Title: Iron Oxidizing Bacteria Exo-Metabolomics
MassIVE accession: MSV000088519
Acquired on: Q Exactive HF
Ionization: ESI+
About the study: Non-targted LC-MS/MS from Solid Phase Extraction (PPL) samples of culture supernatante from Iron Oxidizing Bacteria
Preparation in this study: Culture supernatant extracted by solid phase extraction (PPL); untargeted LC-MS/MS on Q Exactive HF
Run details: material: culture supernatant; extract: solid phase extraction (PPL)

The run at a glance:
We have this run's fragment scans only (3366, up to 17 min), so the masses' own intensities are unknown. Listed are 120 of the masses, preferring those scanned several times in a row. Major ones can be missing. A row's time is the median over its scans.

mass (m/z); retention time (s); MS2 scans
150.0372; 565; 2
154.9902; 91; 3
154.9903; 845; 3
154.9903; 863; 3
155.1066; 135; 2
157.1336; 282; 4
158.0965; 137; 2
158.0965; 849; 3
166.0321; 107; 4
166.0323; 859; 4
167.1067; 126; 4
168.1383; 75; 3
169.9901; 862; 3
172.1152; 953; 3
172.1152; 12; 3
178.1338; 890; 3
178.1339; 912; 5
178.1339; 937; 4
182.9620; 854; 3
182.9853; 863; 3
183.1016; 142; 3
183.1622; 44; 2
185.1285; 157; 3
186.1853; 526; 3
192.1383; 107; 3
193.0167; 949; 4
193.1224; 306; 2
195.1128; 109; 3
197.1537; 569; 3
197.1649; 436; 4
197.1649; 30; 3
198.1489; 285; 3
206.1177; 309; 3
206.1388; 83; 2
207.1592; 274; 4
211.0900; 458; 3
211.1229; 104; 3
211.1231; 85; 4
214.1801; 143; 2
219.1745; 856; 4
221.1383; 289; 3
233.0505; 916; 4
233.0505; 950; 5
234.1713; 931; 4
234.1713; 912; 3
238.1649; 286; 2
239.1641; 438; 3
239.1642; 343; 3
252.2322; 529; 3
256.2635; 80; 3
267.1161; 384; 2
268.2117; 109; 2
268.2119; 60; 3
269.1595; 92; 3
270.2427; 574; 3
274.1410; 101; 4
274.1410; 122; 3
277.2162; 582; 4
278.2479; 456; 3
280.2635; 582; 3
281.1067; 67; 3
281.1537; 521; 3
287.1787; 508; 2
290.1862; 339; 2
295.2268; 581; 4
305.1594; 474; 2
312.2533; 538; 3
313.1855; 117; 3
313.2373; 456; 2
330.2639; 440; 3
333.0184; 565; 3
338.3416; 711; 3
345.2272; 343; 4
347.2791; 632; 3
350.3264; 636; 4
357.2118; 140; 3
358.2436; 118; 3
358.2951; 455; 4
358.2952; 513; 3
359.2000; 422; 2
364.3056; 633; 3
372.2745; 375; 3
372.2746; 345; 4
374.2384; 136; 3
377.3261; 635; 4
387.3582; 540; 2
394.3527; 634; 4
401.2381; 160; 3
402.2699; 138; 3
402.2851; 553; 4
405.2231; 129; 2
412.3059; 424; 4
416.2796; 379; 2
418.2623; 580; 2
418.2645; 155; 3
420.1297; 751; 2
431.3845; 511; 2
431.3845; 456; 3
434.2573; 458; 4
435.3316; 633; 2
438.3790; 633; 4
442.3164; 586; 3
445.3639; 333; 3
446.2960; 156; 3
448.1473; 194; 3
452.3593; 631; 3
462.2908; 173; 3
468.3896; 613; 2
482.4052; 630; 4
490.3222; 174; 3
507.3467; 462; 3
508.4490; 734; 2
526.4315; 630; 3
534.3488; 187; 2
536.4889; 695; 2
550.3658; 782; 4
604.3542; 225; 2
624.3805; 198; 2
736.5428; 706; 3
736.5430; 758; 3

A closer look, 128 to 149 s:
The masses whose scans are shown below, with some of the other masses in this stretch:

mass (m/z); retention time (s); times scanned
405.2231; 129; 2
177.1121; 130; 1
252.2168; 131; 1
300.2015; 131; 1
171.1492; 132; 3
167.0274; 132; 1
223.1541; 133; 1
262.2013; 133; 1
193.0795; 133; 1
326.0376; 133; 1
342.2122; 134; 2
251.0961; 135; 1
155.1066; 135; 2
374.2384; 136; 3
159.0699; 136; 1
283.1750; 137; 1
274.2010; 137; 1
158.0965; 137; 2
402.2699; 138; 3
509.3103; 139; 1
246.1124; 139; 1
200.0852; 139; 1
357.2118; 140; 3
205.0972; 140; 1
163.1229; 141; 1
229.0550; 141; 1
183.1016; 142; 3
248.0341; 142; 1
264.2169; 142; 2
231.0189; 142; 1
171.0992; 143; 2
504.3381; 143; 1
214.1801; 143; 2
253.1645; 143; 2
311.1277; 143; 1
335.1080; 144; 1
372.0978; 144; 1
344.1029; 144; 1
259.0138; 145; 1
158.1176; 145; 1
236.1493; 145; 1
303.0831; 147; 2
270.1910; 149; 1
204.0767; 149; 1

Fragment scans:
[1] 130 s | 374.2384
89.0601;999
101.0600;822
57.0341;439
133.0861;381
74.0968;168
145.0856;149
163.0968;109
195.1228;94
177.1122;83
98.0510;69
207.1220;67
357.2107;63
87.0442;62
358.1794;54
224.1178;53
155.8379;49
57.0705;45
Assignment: Tentatively 1,3-bis[2-[2-(2-hydroxyethoxy)ethoxy]ethoxy]propan-2-ol, OCCOCCOCCOCC(O)COCCOCCOCCO or a related isomer (C15H32O9, [M+NH4]+). (p = 0.50).
Possible structures for C15H32O9 [M+NH4]+ (probability):
- 1,3-bis[2-[2-(2-hydroxyethoxy)ethoxy]ethoxy]propan-2-ol, OCCOCCOCCOCC(O)COCCOCCOCCO 0.32
- OCCOCCOCC(COCCOCCO)OCCOCCO 0.07
- OCCOCCOCCOCCOCCOCCOCC(O)CO 0.04
- something else 0.57
Peak formulas, by exact mass:
- 57.0341 = C3H5O+
- 57.0705 = C4H9+
- 87.0442 = C4H7O2+
- 89.0601 = C4H9O2+
- 101.0600 = C5H9O2+
- 133.0861 = C6H13O3+
- 145.0856 = C7H13O3+
- 163.0968 = C7H15O4+
- 177.1122 = C8H17O4+
- 195.1228 = C8H19O5+

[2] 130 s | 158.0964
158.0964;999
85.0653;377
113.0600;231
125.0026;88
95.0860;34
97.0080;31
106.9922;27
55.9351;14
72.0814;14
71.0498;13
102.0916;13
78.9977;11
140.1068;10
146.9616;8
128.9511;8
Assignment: Best ion formula, uncertain: C11H12N+. This spectrum alone may not be enough to confirm it.

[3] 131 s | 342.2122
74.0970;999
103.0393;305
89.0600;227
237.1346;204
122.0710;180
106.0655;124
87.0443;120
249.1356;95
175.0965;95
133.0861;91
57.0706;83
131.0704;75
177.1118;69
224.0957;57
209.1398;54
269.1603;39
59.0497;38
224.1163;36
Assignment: Best ion formula, uncertain: C14H32NO8+. (p = 0.60).
Peak formulas, by exact mass:
- 57.0706 = C4H9+
- 87.0443 = C4H7O2+
- 89.0600 = C4H9O2+
- 103.0393 = C4H7O3+
- 131.0704 = C6H11O3+
- 133.0861 = C6H13O3+
- 175.0965 = C8H15O4+
- 177.1118 = C8H17O4+
- 209.1398 = C9H21O5+
- 237.1346 = C10H21O6+

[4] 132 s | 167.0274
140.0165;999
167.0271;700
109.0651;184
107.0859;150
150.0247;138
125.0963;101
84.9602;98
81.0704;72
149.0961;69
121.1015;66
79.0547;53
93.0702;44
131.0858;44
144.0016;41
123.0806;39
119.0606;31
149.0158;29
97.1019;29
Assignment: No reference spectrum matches. Formula candidates: C7H7N2OS+ 0.82. Top candidate: [M+H]+ of C7H6N2OS. Under C7H7N2OS+: assigned product ions: 140.0165 C6H6NOS+, 79.0547 C6H7+. Precursor loses HCN to 140.0165.

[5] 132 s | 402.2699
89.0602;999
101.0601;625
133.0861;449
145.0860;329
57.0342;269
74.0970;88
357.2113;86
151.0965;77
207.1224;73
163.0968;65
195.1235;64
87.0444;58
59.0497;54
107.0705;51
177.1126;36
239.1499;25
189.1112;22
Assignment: Ion C17H40NO9+, likely [M+NH4]+ of C17H36O9; structure open. A better scan would help confirm this. (p = 0.82).
Peak formulas, by exact mass:
- 57.0342 = C3H5O+
- 59.0497 = C3H7O+
- 87.0444 = C4H7O2+
- 89.0602 = C4H9O2+
- 101.0601 = C5H9O2+
- 107.0705 = C4H11O3+
- 133.0861 = C6H13O3+
- 145.0860 = C7H13O3+
- 151.0965 = C6H15O4+
- 163.0968 = C7H15O4+
- 195.1235 = C8H19O5+
- 207.1224 = C9H19O5+

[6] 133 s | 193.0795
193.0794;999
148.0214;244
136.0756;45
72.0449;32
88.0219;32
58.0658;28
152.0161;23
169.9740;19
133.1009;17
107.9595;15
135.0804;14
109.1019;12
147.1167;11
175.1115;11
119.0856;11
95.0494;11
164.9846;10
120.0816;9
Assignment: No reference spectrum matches. Formula: undetermined. Precursor loses C2H7N to 148.0214.

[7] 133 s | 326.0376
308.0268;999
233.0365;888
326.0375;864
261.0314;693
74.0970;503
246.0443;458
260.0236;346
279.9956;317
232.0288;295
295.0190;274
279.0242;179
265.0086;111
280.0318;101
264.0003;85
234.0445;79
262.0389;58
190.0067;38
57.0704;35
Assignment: Composition C11H12N5O3S2+; not identified further. (p = 0.93). Class: Pteridines and derivatives.
Peak formulas, by exact mass:
- 232.0288 = C9H6N5OS+ (C2H6O2S lost)
- 233.0365 = C9H7N5OS+•
- 234.0445 = C9H8N5OS+ (C2H4O2S lost)
- 246.0443 = C10H8N5OS+ (CH4O2S lost)
- 260.0236 = C10H6N5O2S+
- 261.0314 = C10H7N5O2S+•
- 265.0086 = C9H7N5OS2+•
- 279.0242 = C10H9N5OS2+•
- 279.9956 = C9H6N5O2S2+ (C2H6O lost)
- 326.0375 = C11H12N5O3S2+ precursor

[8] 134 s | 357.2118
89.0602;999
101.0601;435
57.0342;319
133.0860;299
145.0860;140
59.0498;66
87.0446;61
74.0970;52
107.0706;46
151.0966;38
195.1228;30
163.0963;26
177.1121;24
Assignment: Appears at about the same time as scan 1, and together they fit one molecule, C15H32O9, as [M+NH4]+ there and [M+H]+ here. That would make the ion C15H33O9+.
Possible structures for C15H32O9 [M+H]+ (probability):
- 1,3-bis[2-[2-(2-hydroxyethoxy)ethoxy]ethoxy]propan-2-ol, OCCOCCOCCOCC(O)COCCOCCOCCO 0.16
- something else 0.84
Peak formulas, by exact mass:
- 57.0342 = C3H5O+
- 59.0498 = C3H7O+
- 87.0446 = C4H7O2+
- 89.0602 = C4H9O2+
- 101.0601 = C5H9O2+
- 107.0706 = C4H11O3+
- 133.0860 = C6H13O3+
- 145.0860 = C7H13O3+

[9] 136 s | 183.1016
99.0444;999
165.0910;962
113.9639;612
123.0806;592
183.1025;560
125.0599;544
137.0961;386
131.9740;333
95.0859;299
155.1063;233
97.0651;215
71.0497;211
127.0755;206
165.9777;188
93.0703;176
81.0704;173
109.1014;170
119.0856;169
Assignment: Ion C10H15O3+, likely [M+H]+ of C10H14O3; structure open. (p = 0.83).
Peak formulas, by exact mass:
- 71.0497 = C4H7O+
- 81.0704 = C6H9+
- 93.0703 = C7H9+ (C3H6O3 lost)
- 95.0859 = C7H11+ (C3H4O3 lost)
- 97.0651 = C6H9O+ (C4H6O2 lost)
- 99.0444 = C5H7O2+ (C5H8O lost)
- 109.1014 = C8H13+ (C2H2O3 lost)
- 119.0856 = C9H11+ (CH2O2 + H2O lost)
- 123.0806 = C8H11O+ (C2H4O2 lost)
- 125.0599 = C7H9O2+ (C3H6O lost)
- 127.0755 = C7H11O2+ (C3H4O lost)
- 137.0961 = C9H13O+ (CH2O2 lost)
- 155.1063 = C9H15O2+ (CO lost)
- 165.0910 = C10H13O2+ (H2O lost)
- 183.1025 = C10H15O3+ precursor

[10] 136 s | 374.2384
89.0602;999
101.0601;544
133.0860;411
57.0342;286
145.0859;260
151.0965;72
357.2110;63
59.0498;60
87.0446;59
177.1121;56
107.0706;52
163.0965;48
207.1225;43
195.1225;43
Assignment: Tentatively 1,3-bis[2-[2-(2-hydroxyethoxy)ethoxy]ethoxy]propan-2-ol, OCCOCCOCCOCC(O)COCCOCCOCCO or a related isomer (C15H32O9, [M+NH4]+). (p = 0.51).
Possible structures for C15H32O9 [M+NH4]+ (probability):
- 1,3-bis[2-[2-(2-hydroxyethoxy)ethoxy]ethoxy]propan-2-ol, OCCOCCOCCOCC(O)COCCOCCOCCO 0.32
- OCCOCCOCC(COCCOCCO)OCCOCCO 0.07
- OCCOCCOCCOCCOCCOCCOCC(O)CO 0.04
- something else 0.57
Peak formulas, by exact mass:
- 57.0342 = C3H5O+
- 59.0498 = C3H7O+
- 87.0446 = C4H7O2+
- 89.0602 = C4H9O2+
- 101.0601 = C5H9O2+
- 107.0706 = C4H11O3+
- 133.0860 = C6H13O3+
- 145.0859 = C7H13O3+
- 151.0965 = C6H15O4+
- 163.0965 = C7H15O4+
- 177.1121 = C8H17O4+
- 195.1225 = C8H19O5+

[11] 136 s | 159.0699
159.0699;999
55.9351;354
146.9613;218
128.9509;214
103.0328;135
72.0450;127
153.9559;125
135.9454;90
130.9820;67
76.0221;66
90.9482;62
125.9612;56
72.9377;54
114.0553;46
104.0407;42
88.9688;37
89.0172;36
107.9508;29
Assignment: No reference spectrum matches. Formula: undetermined.

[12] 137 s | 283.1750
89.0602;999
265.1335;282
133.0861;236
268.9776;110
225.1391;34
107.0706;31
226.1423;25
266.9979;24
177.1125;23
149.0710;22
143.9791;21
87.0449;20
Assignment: [M+H]+ of C12H26O7, probably Hexaethylene glycol, OCCOCCOCCOCCOCCOCCO. (p = 0.90). Class: Organooxygen compounds.
Possible structures for C12H26O7 [M+H]+ (probability):
- Hexaethylene glycol, OCCOCCOCCOCCOCCOCCO 0.90
- something else 0.10
Peak formulas, by exact mass:
- 89.0602 = C4H9O2+
- 133.0861 = C6H13O3+

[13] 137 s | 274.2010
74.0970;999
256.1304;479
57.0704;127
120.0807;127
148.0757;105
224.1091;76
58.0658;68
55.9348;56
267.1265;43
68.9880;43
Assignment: Best ion formula, uncertain: C14H28NO4+. (p = 0.80).
Peak formulas, by exact mass:
- 57.0704 = C4H9+
- 58.0658 = C3H8N+
- 74.0970 = C4H12N+
- 120.0807 = C8H10N+
- 148.0757 = C9H10NO+

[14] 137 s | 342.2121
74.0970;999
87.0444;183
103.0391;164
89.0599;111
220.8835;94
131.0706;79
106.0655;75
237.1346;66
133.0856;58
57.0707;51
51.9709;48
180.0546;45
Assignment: Best ion formula, uncertain: C14H32NO8+. (p = 0.60).
Peak formulas, by exact mass:
- 57.0707 = C4H9+
- 87.0444 = C4H7O2+
- 89.0599 = C4H9O2+
- 103.0391 = C4H7O3+
- 131.0706 = C6H11O3+
- 133.0856 = C6H13O3+
- 237.1346 = C10H21O6+

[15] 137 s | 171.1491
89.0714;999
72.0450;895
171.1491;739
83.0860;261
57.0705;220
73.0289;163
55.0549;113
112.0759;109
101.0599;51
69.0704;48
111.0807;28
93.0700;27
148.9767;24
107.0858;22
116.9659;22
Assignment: Ion C9H19N2O+, likely [M+H]+ of C9H18N2O; structure open. (p = 0.95).
Possible structures for C9H18N2O [M+H]+ (probability):
- 3-Cyclohexyl-1,1-dimethylurea, CN(C)C(=O)NC1CCCCC1 0.43
- something else 0.57
Peak formulas, by exact mass:
- 55.0549 = C4H7+
- 57.0705 = C4H9+
- 69.0704 = C5H9+
- 72.0450 = C3H6NO+ (C6H13N lost)
- 83.0860 = C6H11+ (C3H8N2O lost)
- 89.0714 = C3H9N2O+ (C6H10 lost)
- 112.0759 = C6H10NO+ (C3H9N lost)
- 171.1491 = C9H19N2O+ precursor

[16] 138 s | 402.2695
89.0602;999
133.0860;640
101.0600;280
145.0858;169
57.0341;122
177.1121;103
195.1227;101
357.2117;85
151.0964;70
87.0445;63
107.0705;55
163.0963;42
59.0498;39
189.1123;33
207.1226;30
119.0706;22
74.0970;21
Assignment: Ion C17H40NO9+, likely [M+NH4]+ of C17H36O9; structure open. A better scan would help confirm this. (p = 0.84).
Peak formulas, by exact mass:
- 57.0341 = C3H5O+
- 87.0445 = C4H7O2+
- 89.0602 = C4H9O2+
- 101.0600 = C5H9O2+
- 107.0705 = C4H11O3+
- 133.0860 = C6H13O3+
- 145.0858 = C7H13O3+
- 151.0964 = C6H15O4+
- 163.0963 = C7H15O4+
- 177.1121 = C8H17O4+
- 195.1227 = C8H19O5+

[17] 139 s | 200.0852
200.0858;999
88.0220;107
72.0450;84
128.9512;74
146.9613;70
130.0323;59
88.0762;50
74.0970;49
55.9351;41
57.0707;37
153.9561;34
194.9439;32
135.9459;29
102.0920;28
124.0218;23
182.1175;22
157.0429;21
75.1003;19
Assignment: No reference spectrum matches. Formula: undetermined. By mass alone: 88.0762 C4H10NO+, 74.0970 C4H12N+, 72.0450 C3H6NO+.

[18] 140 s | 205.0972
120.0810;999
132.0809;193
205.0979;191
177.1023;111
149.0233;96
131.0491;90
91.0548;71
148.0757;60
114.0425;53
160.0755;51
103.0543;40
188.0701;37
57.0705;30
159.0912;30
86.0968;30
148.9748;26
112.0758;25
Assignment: Tentatively O=C1CNC(=O)C(Cc2ccccc2)N1 or a related isomer (C11H12N2O2, [M+H]+). (p = 0.57). Class: Carboxylic acids and derivatives.
Peak formulas, by exact mass:
- 91.0548 = C7H7+
- 103.0543 = C8H7+
- 120.0810 = C8H10N+ (C3H3NO2 lost)
- 131.0491 = C9H7O+ (C2H6N2O lost)
- 132.0809 = C9H10N+ (C2H3NO2 lost)
- 148.0757 = C9H10NO+ (C2H3NO lost)
- 160.0755 = C10H10NO+ (CH3NO lost)
- 177.1023 = C10H13N2O+ (CO lost)
- 205.0979 = C11H13N2O2+ precursor

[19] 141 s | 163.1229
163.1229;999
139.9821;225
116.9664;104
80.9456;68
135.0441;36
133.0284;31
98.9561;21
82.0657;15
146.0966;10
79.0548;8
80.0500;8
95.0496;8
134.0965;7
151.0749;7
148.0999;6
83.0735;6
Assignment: Best ion formula, uncertain: C10H15N2+. This spectrum alone may not be enough to confirm it.

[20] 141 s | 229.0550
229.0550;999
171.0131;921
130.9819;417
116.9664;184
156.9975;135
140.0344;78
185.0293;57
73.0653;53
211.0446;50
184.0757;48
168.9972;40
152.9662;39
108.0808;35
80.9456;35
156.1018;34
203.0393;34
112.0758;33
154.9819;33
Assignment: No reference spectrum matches. Formula: undetermined. By mass alone: 73.0653 C4H9O+.

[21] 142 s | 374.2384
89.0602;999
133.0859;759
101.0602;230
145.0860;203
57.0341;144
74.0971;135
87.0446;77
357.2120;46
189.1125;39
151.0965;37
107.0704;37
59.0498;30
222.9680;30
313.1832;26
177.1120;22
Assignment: Tentatively 1,3-bis[2-[2-(2-hydroxyethoxy)ethoxy]ethoxy]propan-2-ol, OCCOCCOCCOCC(O)COCCOCCOCCO or a related isomer (C15H32O9, [M+NH4]+). (p = 0.50). Class: Glycerolipids.
Possible structures for C15H32O9 [M+NH4]+ (probability):
- 1,3-bis[2-[2-(2-hydroxyethoxy)ethoxy]ethoxy]propan-2-ol, OCCOCCOCCOCC(O)COCCOCCOCCO 0.32
- OCCOCCOCC(COCCOCCO)OCCOCCO 0.07
- OCCOCCOCCOCCOCCOCCOCC(O)CO 0.04
- something else 0.57
Peak formulas, by exact mass:
- 57.0341 = C3H5O+
- 87.0446 = C4H7O2+
- 89.0602 = C4H9O2+
- 101.0602 = C5H9O2+
- 133.0859 = C6H13O3+
- 145.0860 = C7H13O3+
- 357.2120 = C15H33O9+ (NH3 lost)

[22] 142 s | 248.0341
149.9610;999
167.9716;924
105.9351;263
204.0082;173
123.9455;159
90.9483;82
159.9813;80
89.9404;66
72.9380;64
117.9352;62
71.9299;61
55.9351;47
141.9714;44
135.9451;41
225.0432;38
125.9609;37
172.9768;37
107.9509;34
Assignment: Reads as inorganic or metal-containing ion. (p = 0.80)

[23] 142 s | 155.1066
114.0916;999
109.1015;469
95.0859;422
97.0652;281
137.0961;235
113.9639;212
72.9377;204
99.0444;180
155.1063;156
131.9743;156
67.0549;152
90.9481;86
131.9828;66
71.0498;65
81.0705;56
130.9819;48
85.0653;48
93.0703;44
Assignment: Ion C9H15O2+, likely [M+H]+ of C9H14O2; structure open. (p = 0.89).
Possible structures for C9H14O2 [M+H]+ (probability):
- 5-pent-1-enyloxolan-2-one, CCCC=CC1CCC(=O)O1 0.14
- something else 0.86
Peak formulas, by exact mass:
- 67.0549 = C5H7+ (C4H8O2 lost)
- 71.0498 = C4H7O+ (C5H8O lost)
- 81.0705 = C6H9+ (C3H6O2 lost)
- 85.0653 = C5H9O+ (C4H6O lost)
- 93.0703 = C7H9+ (C2H6O2 lost)
- 95.0859 = C7H11+ (C2H4O2 lost)
- 97.0652 = C6H9O+ (C3H6O lost)
- 99.0444 = C5H7O2+ (C4H8 lost)
- 109.1015 = C8H13+ (CH2O2 lost)
- 137.0961 = C9H13O+ (H2O lost)
- 155.1063 = C9H15O2+ precursor

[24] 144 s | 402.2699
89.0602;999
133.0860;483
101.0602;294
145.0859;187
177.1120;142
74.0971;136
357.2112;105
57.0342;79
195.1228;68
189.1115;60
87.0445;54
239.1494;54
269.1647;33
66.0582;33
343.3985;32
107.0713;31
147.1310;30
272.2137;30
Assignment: Ion C17H40NO9+, likely [M+NH4]+ of C17H36O9; structure open. A better scan would help confirm this. (p = 0.84).
Peak formulas, by exact mass:
- 57.0342 = C3H5O+
- 87.0445 = C4H7O2+
- 89.0602 = C4H9O2+
- 101.0602 = C5H9O2+
- 133.0860 = C6H13O3+
- 145.0859 = C7H13O3+
- 177.1120 = C8H17O4+
- 195.1228 = C8H19O5+
- 239.1494 = C10H23O6+

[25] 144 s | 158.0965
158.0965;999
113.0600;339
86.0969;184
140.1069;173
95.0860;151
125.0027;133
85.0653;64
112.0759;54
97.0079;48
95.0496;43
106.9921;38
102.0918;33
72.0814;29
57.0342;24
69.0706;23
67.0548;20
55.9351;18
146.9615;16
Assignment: Best ion formula, uncertain: C11H12N+. This spectrum alone may not be enough to confirm it.

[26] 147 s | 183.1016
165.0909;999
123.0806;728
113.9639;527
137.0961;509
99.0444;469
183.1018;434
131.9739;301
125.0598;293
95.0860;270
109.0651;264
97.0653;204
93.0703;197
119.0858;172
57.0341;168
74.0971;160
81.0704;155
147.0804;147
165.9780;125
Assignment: Ion C10H15O3+, likely [M+H]+ of C10H14O3; structure open. (p = 0.82).
Peak formulas, by exact mass:
- 57.0341 = C3H5O+
- 81.0704 = C6H9+
- 93.0703 = C7H9+ (C3H6O3 lost)
- 95.0860 = C7H11+ (C3H4O3 lost)
- 97.0653 = C6H9O+ (C4H6O2 lost)
- 99.0444 = C5H7O2+ (C5H8O lost)
- 109.0651 = C7H9O+ (C3H6O2 lost)
- 119.0858 = C9H11+ (CH2O2 + H2O lost)
- 123.0806 = C8H11O+ (C2H4O2 lost)
- 125.0598 = C7H9O2+ (C3H6O lost)
- 137.0961 = C9H13O+ (CH2O2 lost)
- 147.0804 = C10H11O+ (2 H2O lost)
- 165.0909 = C10H13O2+ (H2O lost)
- 183.1018 = C10H15O3+ precursor

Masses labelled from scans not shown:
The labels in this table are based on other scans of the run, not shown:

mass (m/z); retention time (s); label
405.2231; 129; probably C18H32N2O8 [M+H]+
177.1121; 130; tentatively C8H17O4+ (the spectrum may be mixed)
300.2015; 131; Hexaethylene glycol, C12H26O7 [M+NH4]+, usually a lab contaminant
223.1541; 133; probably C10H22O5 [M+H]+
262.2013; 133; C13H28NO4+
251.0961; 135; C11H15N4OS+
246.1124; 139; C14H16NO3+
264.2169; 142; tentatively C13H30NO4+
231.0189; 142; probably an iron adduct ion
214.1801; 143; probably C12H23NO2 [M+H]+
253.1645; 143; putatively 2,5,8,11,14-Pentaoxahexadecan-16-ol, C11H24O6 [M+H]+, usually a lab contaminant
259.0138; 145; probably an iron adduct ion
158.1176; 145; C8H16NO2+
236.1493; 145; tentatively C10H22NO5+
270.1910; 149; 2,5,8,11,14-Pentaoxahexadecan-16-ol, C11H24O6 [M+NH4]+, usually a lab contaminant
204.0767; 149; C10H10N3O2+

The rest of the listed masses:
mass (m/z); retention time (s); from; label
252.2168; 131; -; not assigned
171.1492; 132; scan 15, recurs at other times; probably C9H18N2O [M+H]+ (perhaps background, or a peak's tail)
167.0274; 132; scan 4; not assigned
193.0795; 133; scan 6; not assigned
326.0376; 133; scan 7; C11H12N5O3S2+
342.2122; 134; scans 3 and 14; tentatively C14H32NO8+
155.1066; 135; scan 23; probably C9H14O2 [M+H]+
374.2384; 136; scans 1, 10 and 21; tentatively 1,3-bis[2-[2-(2-hydroxyethoxy)ethoxy]ethoxy]propan-2-ol or an isomer, C15H32O9 [M+NH4]+, usually a lab contaminant
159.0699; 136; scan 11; not assigned
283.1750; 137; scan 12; likely Hexaethylene glycol, C12H26O7 [M+H]+, usually a lab contaminant
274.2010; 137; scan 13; tentatively C14H28NO4+
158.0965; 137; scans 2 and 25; tentatively C11H12N+
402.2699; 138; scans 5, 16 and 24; probably C17H36O9 [M+NH4]+, in a PEG-type series, so probably a contaminant
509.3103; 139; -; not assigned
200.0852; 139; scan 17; not assigned
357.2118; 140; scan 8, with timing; probably [M+H]+ of the molecule that gives 374.2384 (C15H32O9), usually a lab contaminant
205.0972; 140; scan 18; tentatively O=C1CNC(=O)C(Cc2ccccc2)N1 or an isomer, C11H12N2O2 [M+H]+
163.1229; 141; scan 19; tentatively C10H15N2+
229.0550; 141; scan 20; not assigned
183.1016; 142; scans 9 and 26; probably C10H14O3 [M+H]+
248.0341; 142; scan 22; probably an inorganic or metal-containing ion
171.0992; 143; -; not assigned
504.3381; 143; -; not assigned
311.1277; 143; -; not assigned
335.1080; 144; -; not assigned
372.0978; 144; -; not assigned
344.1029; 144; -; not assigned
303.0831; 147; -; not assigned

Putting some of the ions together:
- At 136 s, 2 masses probably come from one molecule, tentatively 1,3-bis[2-[2-(2-hydroxyethoxy)ethoxy]ethoxy]propan-2-ol or an isomer (C15H32O9), usually a lab contaminant: 374.2384 [M+NH4]+ and 357.2118 [M+H]+.